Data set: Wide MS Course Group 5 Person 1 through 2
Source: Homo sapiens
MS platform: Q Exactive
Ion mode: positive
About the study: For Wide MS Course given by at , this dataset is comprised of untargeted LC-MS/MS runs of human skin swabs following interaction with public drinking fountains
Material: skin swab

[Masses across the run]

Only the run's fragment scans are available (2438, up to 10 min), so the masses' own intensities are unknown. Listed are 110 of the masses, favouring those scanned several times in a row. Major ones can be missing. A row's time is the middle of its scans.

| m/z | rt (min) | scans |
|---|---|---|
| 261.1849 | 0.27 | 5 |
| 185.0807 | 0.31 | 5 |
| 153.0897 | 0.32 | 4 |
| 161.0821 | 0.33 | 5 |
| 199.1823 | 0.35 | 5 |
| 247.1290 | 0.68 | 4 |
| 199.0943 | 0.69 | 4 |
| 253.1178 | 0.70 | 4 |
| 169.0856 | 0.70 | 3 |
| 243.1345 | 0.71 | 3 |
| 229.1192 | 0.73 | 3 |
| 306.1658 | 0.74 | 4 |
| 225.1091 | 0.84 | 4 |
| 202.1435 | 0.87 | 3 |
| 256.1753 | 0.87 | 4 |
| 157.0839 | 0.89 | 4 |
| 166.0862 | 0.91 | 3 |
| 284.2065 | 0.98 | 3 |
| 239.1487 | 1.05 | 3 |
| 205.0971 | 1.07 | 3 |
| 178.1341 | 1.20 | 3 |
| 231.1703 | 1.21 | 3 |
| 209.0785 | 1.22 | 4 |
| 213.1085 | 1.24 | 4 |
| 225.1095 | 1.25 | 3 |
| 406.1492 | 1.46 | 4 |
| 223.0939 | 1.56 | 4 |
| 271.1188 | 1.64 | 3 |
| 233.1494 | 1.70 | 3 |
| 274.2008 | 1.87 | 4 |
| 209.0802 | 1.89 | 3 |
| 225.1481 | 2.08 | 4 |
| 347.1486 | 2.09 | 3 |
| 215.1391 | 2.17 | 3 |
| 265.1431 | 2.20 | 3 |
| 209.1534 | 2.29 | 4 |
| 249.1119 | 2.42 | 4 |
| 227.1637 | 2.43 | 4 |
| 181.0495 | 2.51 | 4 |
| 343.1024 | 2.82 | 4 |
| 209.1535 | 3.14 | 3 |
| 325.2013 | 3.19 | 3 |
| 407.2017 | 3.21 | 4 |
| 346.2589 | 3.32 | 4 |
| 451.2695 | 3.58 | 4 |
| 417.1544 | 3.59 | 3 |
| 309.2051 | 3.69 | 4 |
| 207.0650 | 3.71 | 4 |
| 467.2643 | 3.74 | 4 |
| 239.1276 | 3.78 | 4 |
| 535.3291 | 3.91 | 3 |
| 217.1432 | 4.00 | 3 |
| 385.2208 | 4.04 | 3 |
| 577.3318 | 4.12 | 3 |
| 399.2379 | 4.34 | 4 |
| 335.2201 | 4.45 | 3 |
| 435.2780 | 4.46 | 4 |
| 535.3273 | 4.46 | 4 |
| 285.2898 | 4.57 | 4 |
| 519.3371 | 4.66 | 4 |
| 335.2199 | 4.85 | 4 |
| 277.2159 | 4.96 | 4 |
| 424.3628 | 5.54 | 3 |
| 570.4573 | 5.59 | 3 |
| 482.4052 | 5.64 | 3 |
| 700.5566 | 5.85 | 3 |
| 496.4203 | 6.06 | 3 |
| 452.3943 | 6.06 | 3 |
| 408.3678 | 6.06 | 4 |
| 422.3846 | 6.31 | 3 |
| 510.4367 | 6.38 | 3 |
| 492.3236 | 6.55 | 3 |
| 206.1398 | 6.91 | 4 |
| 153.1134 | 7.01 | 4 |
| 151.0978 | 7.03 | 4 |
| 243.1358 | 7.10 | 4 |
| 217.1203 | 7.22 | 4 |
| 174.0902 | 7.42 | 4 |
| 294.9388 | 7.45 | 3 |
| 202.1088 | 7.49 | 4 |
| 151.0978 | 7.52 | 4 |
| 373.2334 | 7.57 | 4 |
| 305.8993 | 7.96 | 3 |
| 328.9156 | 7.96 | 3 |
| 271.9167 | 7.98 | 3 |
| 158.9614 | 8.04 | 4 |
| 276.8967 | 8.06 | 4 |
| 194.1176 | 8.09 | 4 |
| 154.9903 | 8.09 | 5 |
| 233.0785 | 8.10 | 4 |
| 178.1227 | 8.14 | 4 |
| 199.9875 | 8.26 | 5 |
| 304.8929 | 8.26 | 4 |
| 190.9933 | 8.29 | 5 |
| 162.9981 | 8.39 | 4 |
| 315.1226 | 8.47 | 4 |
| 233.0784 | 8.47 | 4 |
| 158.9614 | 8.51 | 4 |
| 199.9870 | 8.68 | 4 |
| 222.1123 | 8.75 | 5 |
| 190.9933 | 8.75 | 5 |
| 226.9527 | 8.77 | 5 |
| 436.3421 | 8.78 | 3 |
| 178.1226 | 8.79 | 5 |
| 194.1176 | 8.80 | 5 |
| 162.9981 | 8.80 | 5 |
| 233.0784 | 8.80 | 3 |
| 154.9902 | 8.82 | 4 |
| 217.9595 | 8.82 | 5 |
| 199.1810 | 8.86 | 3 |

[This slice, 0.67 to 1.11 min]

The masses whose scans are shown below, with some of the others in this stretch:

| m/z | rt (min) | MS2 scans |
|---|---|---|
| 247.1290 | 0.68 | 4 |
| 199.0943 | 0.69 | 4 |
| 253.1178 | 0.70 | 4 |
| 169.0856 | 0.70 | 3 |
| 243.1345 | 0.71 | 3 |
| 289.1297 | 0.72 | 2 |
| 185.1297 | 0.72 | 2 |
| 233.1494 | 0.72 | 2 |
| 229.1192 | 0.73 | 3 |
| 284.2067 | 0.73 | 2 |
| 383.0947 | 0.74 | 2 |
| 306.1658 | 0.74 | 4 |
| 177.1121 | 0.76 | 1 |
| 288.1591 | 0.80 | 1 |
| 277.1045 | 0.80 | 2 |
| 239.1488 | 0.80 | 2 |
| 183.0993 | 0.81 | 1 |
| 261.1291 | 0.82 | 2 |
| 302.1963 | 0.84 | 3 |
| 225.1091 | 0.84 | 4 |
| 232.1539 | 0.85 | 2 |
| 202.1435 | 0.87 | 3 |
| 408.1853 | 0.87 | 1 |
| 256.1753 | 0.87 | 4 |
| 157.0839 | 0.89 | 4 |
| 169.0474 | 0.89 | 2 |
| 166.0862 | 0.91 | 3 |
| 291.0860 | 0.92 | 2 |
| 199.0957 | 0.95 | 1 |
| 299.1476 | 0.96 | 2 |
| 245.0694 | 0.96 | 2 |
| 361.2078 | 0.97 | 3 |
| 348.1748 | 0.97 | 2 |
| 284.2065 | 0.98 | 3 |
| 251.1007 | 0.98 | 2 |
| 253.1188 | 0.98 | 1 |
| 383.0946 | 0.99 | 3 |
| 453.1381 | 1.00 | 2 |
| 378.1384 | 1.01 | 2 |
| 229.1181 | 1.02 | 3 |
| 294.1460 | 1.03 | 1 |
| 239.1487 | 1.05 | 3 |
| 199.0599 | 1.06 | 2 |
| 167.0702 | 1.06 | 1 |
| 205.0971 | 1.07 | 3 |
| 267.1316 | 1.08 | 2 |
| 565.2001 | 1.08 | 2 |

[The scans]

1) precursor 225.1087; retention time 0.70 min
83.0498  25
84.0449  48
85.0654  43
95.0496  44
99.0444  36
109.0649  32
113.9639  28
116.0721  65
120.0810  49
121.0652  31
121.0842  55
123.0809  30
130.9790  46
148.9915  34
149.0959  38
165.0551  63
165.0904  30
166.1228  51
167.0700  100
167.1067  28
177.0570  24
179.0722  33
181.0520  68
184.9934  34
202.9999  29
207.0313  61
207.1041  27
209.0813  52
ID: Low-mass fragments fit 99.0444 C5H7O2+, 85.0654 C5H9O+, 83.0498 C5H7O+. No confident formula. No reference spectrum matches.

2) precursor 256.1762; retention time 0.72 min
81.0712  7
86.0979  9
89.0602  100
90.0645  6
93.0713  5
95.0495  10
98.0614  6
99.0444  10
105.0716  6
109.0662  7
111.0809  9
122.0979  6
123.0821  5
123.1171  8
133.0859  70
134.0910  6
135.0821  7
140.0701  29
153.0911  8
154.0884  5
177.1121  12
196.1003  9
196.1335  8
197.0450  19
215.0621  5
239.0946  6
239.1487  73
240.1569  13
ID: The ion is C10H26NO6+. Class: Organooxygen compounds.
Assigned peaks:
- 89.0602 C4H9O2+
- 95.0495 C6H7O+
- 99.0444 C5H7O2+
- 111.0809 C7H11O+
- 123.1171 C9H15+
- 133.0859 C6H13O3+
- 153.0911 C9H13O2+
- 177.1121 C8H17O4+
- 239.1487 C10H23O6+ (NH3 lost)

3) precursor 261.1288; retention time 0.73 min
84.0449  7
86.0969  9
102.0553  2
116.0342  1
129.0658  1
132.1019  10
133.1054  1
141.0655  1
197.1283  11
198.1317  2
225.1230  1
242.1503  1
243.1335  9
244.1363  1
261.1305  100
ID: Low-mass fragments fit 102.0553 C4H8NO2+, 86.0969 C5H12N+, 84.0449 C4H6NO+. Possible markers: 86.0969 (leucine or isoleucine immonium), 84.0449 (glutamate or glutamine fragment). No confident formula. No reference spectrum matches.

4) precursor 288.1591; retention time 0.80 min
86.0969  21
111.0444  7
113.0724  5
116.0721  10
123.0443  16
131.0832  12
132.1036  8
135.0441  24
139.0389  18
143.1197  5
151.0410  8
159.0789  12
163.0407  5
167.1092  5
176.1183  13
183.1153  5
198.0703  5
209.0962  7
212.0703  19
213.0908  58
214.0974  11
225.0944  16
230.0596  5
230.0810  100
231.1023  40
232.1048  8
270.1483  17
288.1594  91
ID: The ion is C17H22NO3+. Class: Amaryllidaceae alkaloids.
Assigned peaks:
- 86.0969 C5H12N+
- 111.0444 C6H7O2+
- 123.0443 C7H7O2+
- 135.0441 C8H7O2+
- 139.0389 C7H7O3+
- 209.0962 C15H13O+
- 213.0908 C14H13O2+ (C3H9NO lost)
- 230.0810 C13H12NO3+ (C4H10 lost)
- 231.1023 C14H15O3+ (C3H7N lost)
- 270.1483 C17H20NO2+ (H2O lost)
- 288.1594 C17H22NO3+ precursor

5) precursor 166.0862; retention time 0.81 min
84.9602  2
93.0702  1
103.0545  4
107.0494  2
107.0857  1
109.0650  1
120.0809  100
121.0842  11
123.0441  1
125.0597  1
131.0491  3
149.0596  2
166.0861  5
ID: The ion is C9H12NO2+. Class: Carboxylic acids and derivatives.
Assigned peaks:
- 120.0809 C8H10N+ (CH2O2 lost)
- 166.0861 C9H12NO2+ precursor

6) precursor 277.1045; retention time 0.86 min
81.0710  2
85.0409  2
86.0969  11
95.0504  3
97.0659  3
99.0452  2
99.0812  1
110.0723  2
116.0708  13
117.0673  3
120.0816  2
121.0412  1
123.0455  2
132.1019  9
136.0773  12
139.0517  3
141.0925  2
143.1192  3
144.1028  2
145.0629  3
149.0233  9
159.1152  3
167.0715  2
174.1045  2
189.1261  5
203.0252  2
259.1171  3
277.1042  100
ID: Neutral losses: C5H8O4 to 145.0629. Low-mass fragments fit 144.1028 C7H14NO2+, 116.0708 C5H10NO2+, 99.0812 C6H11O+, 86.0969 C5H12N+. Possible markers: 86.0969 (leucine or isoleucine immonium). No confident formula. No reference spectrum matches.

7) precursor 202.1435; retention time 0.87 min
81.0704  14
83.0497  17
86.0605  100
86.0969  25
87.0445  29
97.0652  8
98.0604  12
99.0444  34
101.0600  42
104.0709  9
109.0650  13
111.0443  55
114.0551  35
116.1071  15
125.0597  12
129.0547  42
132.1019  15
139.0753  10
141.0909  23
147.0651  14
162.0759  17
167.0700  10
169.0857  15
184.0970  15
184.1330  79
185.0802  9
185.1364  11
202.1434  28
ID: Ion C10H20NO3+, likely [M+H]+ of C10H19NO3; structure open.
Assigned peaks:
- 81.0704 C6H9+
- 83.0497 C5H7O+
- 86.0605 C4H8NO+
- 86.0969 C5H12N+
- 87.0445 C4H7O2+
- 97.0652 C6H9O+
- 98.0604 C5H8NO+
- 99.0444 C5H7O2+
- 101.0600 C5H9O2+
- 104.0709 C4H10NO2+ (C6H10O lost)
- 109.0650 C7H9O+
- 111.0443 C6H7O2+
- 114.0551 C5H8NO2+ (C5H12O lost)
- 116.1071 C6H14NO+ (C4H6O2 lost)
- 125.0597 C7H9O2+
- 129.0547 C6H9O3+ (C4H11N lost)
- 132.1019 C6H14NO2+ (C4H6O lost)
- 139.0753 C8H11O2+
- 141.0909 C8H13O2+ (C2H7NO lost)
- 184.1330 C10H18NO2+ (H2O lost)
- 202.1434 C10H20NO3+ precursor

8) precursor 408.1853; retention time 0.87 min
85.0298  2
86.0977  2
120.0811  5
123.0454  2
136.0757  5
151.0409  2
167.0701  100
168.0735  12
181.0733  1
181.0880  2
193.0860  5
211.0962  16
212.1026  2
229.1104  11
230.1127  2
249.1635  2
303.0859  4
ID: Tentatively COc1cc(CC(O)CO)cc(OC)c1OC1OC(CO)C(O)C(O)C1O or a related isomer (C17H26O10, [M+NH4]+).
Assigned peaks:
- 167.0701 C9H11O3+
- 193.0860 C11H13O3+
- 211.0962 C11H15O4+
- 229.1104 C14H15NO2+•

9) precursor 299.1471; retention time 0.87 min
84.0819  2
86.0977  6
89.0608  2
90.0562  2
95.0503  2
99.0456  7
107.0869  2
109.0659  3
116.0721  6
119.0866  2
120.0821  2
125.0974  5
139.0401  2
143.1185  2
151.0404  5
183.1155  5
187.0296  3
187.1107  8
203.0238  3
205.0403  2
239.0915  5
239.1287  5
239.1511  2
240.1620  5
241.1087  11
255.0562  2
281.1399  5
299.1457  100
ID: Low-mass fragments fit 143.1185 C7H15N2O+. No confident formula. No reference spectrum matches.

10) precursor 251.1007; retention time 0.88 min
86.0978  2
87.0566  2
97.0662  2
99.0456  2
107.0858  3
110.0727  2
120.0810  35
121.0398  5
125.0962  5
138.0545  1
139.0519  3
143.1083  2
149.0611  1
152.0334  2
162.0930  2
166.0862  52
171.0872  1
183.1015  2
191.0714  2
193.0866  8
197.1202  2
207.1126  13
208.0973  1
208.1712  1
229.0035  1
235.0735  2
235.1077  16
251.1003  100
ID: Low-mass fragments fit 125.0962 C8H13O+, 120.0810 C8H10N+. Possible markers: 120.0810 (phenylalanine immonium). No confident formula. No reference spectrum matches.

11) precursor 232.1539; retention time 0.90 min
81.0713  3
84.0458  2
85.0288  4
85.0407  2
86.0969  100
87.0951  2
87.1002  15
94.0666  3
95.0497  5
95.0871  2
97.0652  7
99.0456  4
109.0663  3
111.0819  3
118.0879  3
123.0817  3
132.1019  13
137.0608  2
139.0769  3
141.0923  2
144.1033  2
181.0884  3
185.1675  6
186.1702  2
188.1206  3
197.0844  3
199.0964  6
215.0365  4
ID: The ion is C11H22NO4+. Class: Carboxylic acids and derivatives.
Assigned peaks:
- 85.0288 C4H5O2+
- 86.0969 C5H12N+
- 95.0497 C6H7O+
- 97.0652 C6H9O+
- 132.1019 C6H14NO2+

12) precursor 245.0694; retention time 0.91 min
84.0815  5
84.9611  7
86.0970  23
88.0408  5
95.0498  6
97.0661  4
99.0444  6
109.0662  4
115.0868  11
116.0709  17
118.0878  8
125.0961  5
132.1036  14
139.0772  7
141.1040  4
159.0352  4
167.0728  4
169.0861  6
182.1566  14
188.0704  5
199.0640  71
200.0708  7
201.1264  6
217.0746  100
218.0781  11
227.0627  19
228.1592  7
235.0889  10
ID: Reads as metal adduct ion. This scan alone may not settle the call.

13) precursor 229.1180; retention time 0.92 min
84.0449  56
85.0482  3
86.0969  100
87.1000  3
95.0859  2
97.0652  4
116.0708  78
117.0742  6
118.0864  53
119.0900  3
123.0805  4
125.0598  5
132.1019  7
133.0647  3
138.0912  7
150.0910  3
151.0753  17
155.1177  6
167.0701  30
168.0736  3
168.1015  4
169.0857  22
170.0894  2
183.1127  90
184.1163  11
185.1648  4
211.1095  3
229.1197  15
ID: The ion is C10H17N2O4+. Class: Carboxylic acids and derivatives. May be an in-source fragment.
Assigned peaks:
- 84.0449 C4H6NO+
- 86.0969 C5H12N+
- 116.0708 C5H10NO2+
- 118.0864 C5H12NO2+
- 125.0598 C7H9O2+
- 132.1019 C6H14NO2+ (C4H3NO2 lost)
- 138.0912 C8H12NO+ (C2H5NO3 lost)
- 151.0753 C9H11O2+ (CH6N2O2 lost)
- 155.1177 C8H15N2O+ (C2H2O3 lost)
- 167.0701 C9H11O3+ (CH6N2O lost)
- 168.1015 C9H14NO2+ (CH3NO2 lost)
- 169.0857 C9H13O3+ (CH4N2O lost)
- 183.1127 C9H15N2O2+ (CH2O2 lost)
- 229.1197 C10H17N2O4+ precursor

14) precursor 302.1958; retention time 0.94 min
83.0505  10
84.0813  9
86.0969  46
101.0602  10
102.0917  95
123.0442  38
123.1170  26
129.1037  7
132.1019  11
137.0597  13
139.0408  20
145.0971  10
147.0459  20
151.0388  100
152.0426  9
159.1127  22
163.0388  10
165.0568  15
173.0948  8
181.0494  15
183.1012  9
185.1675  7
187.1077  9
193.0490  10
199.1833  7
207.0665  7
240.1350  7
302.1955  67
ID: [M+H]+ of C15H27NO5; best candidate, uncertain: CC1(C)CC(OC(=O)CCC(=O)O)CC(C)(C)N1CCO. This scan alone may not settle the call.
Assigned peaks:
- 84.0813 C5H10N+
- 86.0969 C5H12N+
- 101.0602 C5H9O2+
- 102.0917 C5H12NO+
- 123.0442 C7H7O2+
- 123.1170 C9H15+
- 132.1019 C6H14NO2+
- 137.0597 C8H9O2+
- 151.0388 C8H7O3+
- 163.0388 C9H7O3+
- 183.1012 C10H15O3+
- 302.1955 C15H28NO5+ precursor
Chance of each structure for C15H27NO5 [M+H]+:
- CC1(C)CC(OC(=O)CCC(=O)O)CC(C)(C)N1CCO, p=66%
- something else, p=34%

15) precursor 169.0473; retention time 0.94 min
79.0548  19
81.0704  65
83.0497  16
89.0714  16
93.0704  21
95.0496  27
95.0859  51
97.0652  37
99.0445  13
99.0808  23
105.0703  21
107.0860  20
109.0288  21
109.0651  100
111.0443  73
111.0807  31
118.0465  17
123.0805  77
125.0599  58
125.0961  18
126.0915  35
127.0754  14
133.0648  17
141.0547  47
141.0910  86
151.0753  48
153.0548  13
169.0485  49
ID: Best ion formula, uncertain: C6H10NaO4+. The call may need more than this one scan. Some main peaks are unassigned, so the spectrum may be mixed.

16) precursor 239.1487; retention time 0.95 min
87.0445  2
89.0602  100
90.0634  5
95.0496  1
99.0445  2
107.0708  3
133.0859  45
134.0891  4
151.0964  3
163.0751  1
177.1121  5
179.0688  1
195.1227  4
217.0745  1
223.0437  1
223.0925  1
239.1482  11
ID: The ion is C10H23O6+. Class: Organooxygen compounds. May be an in-source fragment.
Assigned peaks:
- 89.0602 C4H9O2+
- 133.0859 C6H13O3+
- 177.1121 C8H17O4+ (C2H6O2 lost)
- 195.1227 C8H19O5+ (C2H4O lost)
- 239.1482 C10H23O6+ precursor

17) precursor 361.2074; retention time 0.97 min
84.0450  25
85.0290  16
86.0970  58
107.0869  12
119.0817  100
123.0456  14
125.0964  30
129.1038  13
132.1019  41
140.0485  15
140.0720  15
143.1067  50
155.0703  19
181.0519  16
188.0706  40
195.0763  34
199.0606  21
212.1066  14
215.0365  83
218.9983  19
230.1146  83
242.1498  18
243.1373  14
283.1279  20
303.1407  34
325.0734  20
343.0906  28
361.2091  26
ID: Ion C15H29N4O6+, likely [M+H]+ of C15H28N4O6; structure open.
Assigned peaks:
- 84.0450 C4H6NO+
- 85.0290 C4H5O2+
- 86.0970 C5H12N+
- 119.0817 C4H11N2O2+
- 125.0964 C8H13O+
- 132.1019 C6H14NO2+
- 143.1067 C8H15O2+
- 155.0703 C8H11O3+
- 188.0706 C11H10NO2+
- 195.0763 C9H11N2O3+
- 199.0606 C9H11O5+
- 212.1066 C14H14NO+
- 230.1146 C9H16N3O4+
- 242.1498 C11H20N3O3+
- 243.1373 C14H17N3O+•
- 283.1279 C13H19N2O5+
- 361.2091 C15H29N4O6+ precursor

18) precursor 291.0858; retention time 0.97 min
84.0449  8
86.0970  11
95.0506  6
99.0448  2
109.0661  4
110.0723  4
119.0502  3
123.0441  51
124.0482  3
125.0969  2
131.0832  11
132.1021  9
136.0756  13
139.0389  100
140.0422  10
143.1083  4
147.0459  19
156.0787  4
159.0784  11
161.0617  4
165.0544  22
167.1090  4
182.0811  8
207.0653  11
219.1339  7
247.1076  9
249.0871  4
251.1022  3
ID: Low-mass fragments fit 132.1021 C6H14NO2+, 123.0441 C7H7O2+, 86.0970 C5H12N+, 84.0449 C4H6NO+. No confident formula. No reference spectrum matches.

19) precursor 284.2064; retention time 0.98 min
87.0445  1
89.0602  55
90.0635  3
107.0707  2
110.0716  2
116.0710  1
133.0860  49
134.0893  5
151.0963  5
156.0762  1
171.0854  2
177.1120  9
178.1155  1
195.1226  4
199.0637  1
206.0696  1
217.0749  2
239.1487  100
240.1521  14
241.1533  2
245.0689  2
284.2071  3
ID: [M+NH4]+ of C12H26O6; best candidate, uncertain: 3,6,9,12,15-Pentaoxaheptadecan-1-ol, CCOCCOCCOCCOCCOCCO. Class: Organooxygen compounds.
Assigned peaks:
- 89.0602 C4H9O2+
- 133.0860 C6H13O3+
- 151.0963 C6H15O4+
- 239.1487 C10H23O6+ (C2H7N lost)
- 284.2071 C12H30NO6+ precursor
Chance of each structure for C12H26O6 [M+NH4]+:
- 3,6,9,12,15-Pentaoxaheptadecan-1-ol, CCOCCOCCOCCOCCOCCO, p=55%
- something else, p=45%

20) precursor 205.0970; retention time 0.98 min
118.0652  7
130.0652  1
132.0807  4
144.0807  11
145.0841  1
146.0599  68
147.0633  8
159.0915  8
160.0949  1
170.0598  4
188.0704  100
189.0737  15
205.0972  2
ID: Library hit: Tryptophan; C11H12N2O2; [M+H]+; c12ccccc1[nH]cc2CC(N)C(=O)O. Ambiguous: O=C(O)CNCc1c[nH]c2ccccc12 fits too. Compound class: Organoheterocyclic compounds / Indoles and derivatives.
Assigned peaks:
- 118.0652 C8H8N+ (C3H5NO2 lost)
- 130.0652 C9H8N+ (C2H5NO2 lost)
- 132.0807 C9H10N+ (C2H3NO2 lost)
- 144.0807 C10H10N+ (CH3NO2 lost)
- 146.0599 C9H8NO+ (C2H5NO lost)
- 159.0915 C10H11N2+ (CH2O2 lost)
- 170.0598 C11H8NO+ (H2O + NH3 lost)
- 188.0704 C11H10NO2+ (NH3 lost)
- 205.0972 C11H13N2O2+ precursor

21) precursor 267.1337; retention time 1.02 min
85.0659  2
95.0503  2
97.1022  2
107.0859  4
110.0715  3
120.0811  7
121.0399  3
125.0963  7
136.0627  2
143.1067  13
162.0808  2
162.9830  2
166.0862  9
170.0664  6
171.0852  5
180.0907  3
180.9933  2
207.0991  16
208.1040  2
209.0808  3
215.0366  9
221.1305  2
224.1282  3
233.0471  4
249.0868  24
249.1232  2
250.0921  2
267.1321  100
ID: Neutral losses: HNCO to 224.1282. Low-mass fragments fit 143.1067 C8H15O2+, 125.0963 C8H13O+, 120.0811 C8H10N+, 107.0859 C8H11+. Possible markers: 120.0811 (phenylalanine immonium). No confident formula. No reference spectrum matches.

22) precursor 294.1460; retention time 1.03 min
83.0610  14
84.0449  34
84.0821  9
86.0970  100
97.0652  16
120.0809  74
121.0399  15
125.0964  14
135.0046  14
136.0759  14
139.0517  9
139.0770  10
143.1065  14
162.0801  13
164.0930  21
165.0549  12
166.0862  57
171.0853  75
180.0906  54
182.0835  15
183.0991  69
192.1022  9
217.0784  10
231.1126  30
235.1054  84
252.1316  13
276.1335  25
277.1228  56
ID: Tentatively Gln-Phe, NC(=O)CCC(N)C(=O)NC(Cc1ccccc1)C(=O)O or a related isomer (C14H19N3O4, [M+H]+). Class: Carboxylic acids and derivatives.
Assigned peaks:
- 83.0610 C4H7N2+
- 84.0449 C4H6NO+
- 86.0970 C5H12N+
- 97.0652 C6H9O+
- 120.0809 C8H10N+
- 121.0399 C6H5N2O+
- 125.0964 C8H13O+
- 136.0759 C8H10NO+
- 143.1065 C8H15O2+
- 165.0549 C9H9O3+
- 166.0862 C9H12NO2+
- 182.0835 C12H10N2+•
- 192.1022 C11H14NO2+
- 231.1126 C13H15N2O2+ (CH5NO2 lost)
- 276.1335 C14H18N3O3+ (H2O lost)
Chance of each structure for C14H19N3O4 [M+H]+:
- Gln-Phe, NC(=O)CCC(N)C(=O)NC(Cc1ccccc1)C(=O)O, p=38%
- something else, p=62%

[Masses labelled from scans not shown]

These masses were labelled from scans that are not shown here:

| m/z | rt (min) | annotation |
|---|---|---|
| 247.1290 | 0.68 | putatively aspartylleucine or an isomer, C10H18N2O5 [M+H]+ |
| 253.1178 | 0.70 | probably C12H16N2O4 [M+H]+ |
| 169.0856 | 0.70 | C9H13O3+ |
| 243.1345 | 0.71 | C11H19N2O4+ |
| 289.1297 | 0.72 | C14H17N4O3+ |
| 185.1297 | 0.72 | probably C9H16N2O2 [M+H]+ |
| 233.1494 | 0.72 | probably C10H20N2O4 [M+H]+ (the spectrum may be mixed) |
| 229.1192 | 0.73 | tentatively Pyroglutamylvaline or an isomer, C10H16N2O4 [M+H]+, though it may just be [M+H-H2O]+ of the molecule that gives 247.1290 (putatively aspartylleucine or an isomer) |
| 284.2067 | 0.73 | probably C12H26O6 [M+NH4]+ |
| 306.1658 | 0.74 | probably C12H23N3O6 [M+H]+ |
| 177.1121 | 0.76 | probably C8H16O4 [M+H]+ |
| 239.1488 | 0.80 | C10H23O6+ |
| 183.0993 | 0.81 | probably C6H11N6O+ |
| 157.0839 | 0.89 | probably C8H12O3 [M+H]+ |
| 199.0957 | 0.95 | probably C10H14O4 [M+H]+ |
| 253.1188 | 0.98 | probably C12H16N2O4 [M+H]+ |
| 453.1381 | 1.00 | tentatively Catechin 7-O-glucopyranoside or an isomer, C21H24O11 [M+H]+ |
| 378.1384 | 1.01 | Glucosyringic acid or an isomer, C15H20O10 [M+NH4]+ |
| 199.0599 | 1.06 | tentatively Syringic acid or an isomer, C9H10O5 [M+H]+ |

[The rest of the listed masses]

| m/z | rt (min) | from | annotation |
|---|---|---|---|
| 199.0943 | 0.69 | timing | probably [M+Na]+ of the molecule that gives 177.1121 (C8H16O4) |
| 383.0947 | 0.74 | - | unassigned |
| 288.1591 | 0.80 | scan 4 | C17H22NO3+ |
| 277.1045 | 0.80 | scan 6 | unassigned |
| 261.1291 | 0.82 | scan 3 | unassigned |
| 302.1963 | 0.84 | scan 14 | tentatively CC1(C)CC(OC(=O)CCC(=O)O)CC(C)(C)N1CCO, C15H27NO5 [M+H]+, usually a lab contaminant |
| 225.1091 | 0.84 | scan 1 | unassigned |
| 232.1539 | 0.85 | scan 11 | C11H22NO4+ |
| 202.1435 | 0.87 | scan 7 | probably C10H19NO3 [M+H]+ |
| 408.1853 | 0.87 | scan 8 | tentatively COc1cc(CC(O)CO)cc(OC)c1OC1OC(CO)C(O)C(O)C1O or an isomer, C17H26O10 [M+NH4]+ |
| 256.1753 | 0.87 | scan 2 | C10H26NO6+ |
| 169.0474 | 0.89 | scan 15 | tentatively C6H10NaO4+ (the spectrum may be mixed) |
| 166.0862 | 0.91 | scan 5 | C9H12NO2+ |
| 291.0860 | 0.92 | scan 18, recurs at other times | unassigned (perhaps background, or a peak's tail) |
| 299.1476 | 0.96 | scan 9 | unassigned |
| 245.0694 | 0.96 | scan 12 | probably a metal adduct ion |
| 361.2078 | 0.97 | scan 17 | probably C15H28N4O6 [M+H]+ |
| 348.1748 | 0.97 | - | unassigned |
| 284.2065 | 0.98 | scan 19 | tentatively 3,6,9,12,15-Pentaoxaheptadecan-1-ol, C12H26O6 [M+NH4]+, usually a lab contaminant |
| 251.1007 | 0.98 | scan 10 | unassigned |
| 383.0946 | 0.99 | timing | probably [M+Na]+ of the molecule that gives 378.1384 (Glucosyringic acid or an isomer) |
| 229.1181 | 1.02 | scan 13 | C10H17N2O4+ |
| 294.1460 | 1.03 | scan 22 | tentatively Gln-Phe or an isomer, C14H19N3O4 [M+H]+ |
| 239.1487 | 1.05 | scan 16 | C10H23O6+ |
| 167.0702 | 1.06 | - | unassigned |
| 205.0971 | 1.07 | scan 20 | putatively Tryptophan or an isomer, C11H12N2O2 [M+H]+ |
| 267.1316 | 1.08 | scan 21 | unassigned |
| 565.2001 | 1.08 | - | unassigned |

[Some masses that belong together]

- At 0.76 min, 2 masses probably come from one molecule, C8H16O4: 177.1121 [M+H]+ and 199.0943 [M+Na]+.
- At 1.01 min, 2 masses probably come from one molecule, Glucosyringic acid or an isomer (C15H20O10): 378.1384 [M+NH4]+ and 383.0946 [M+Na]+.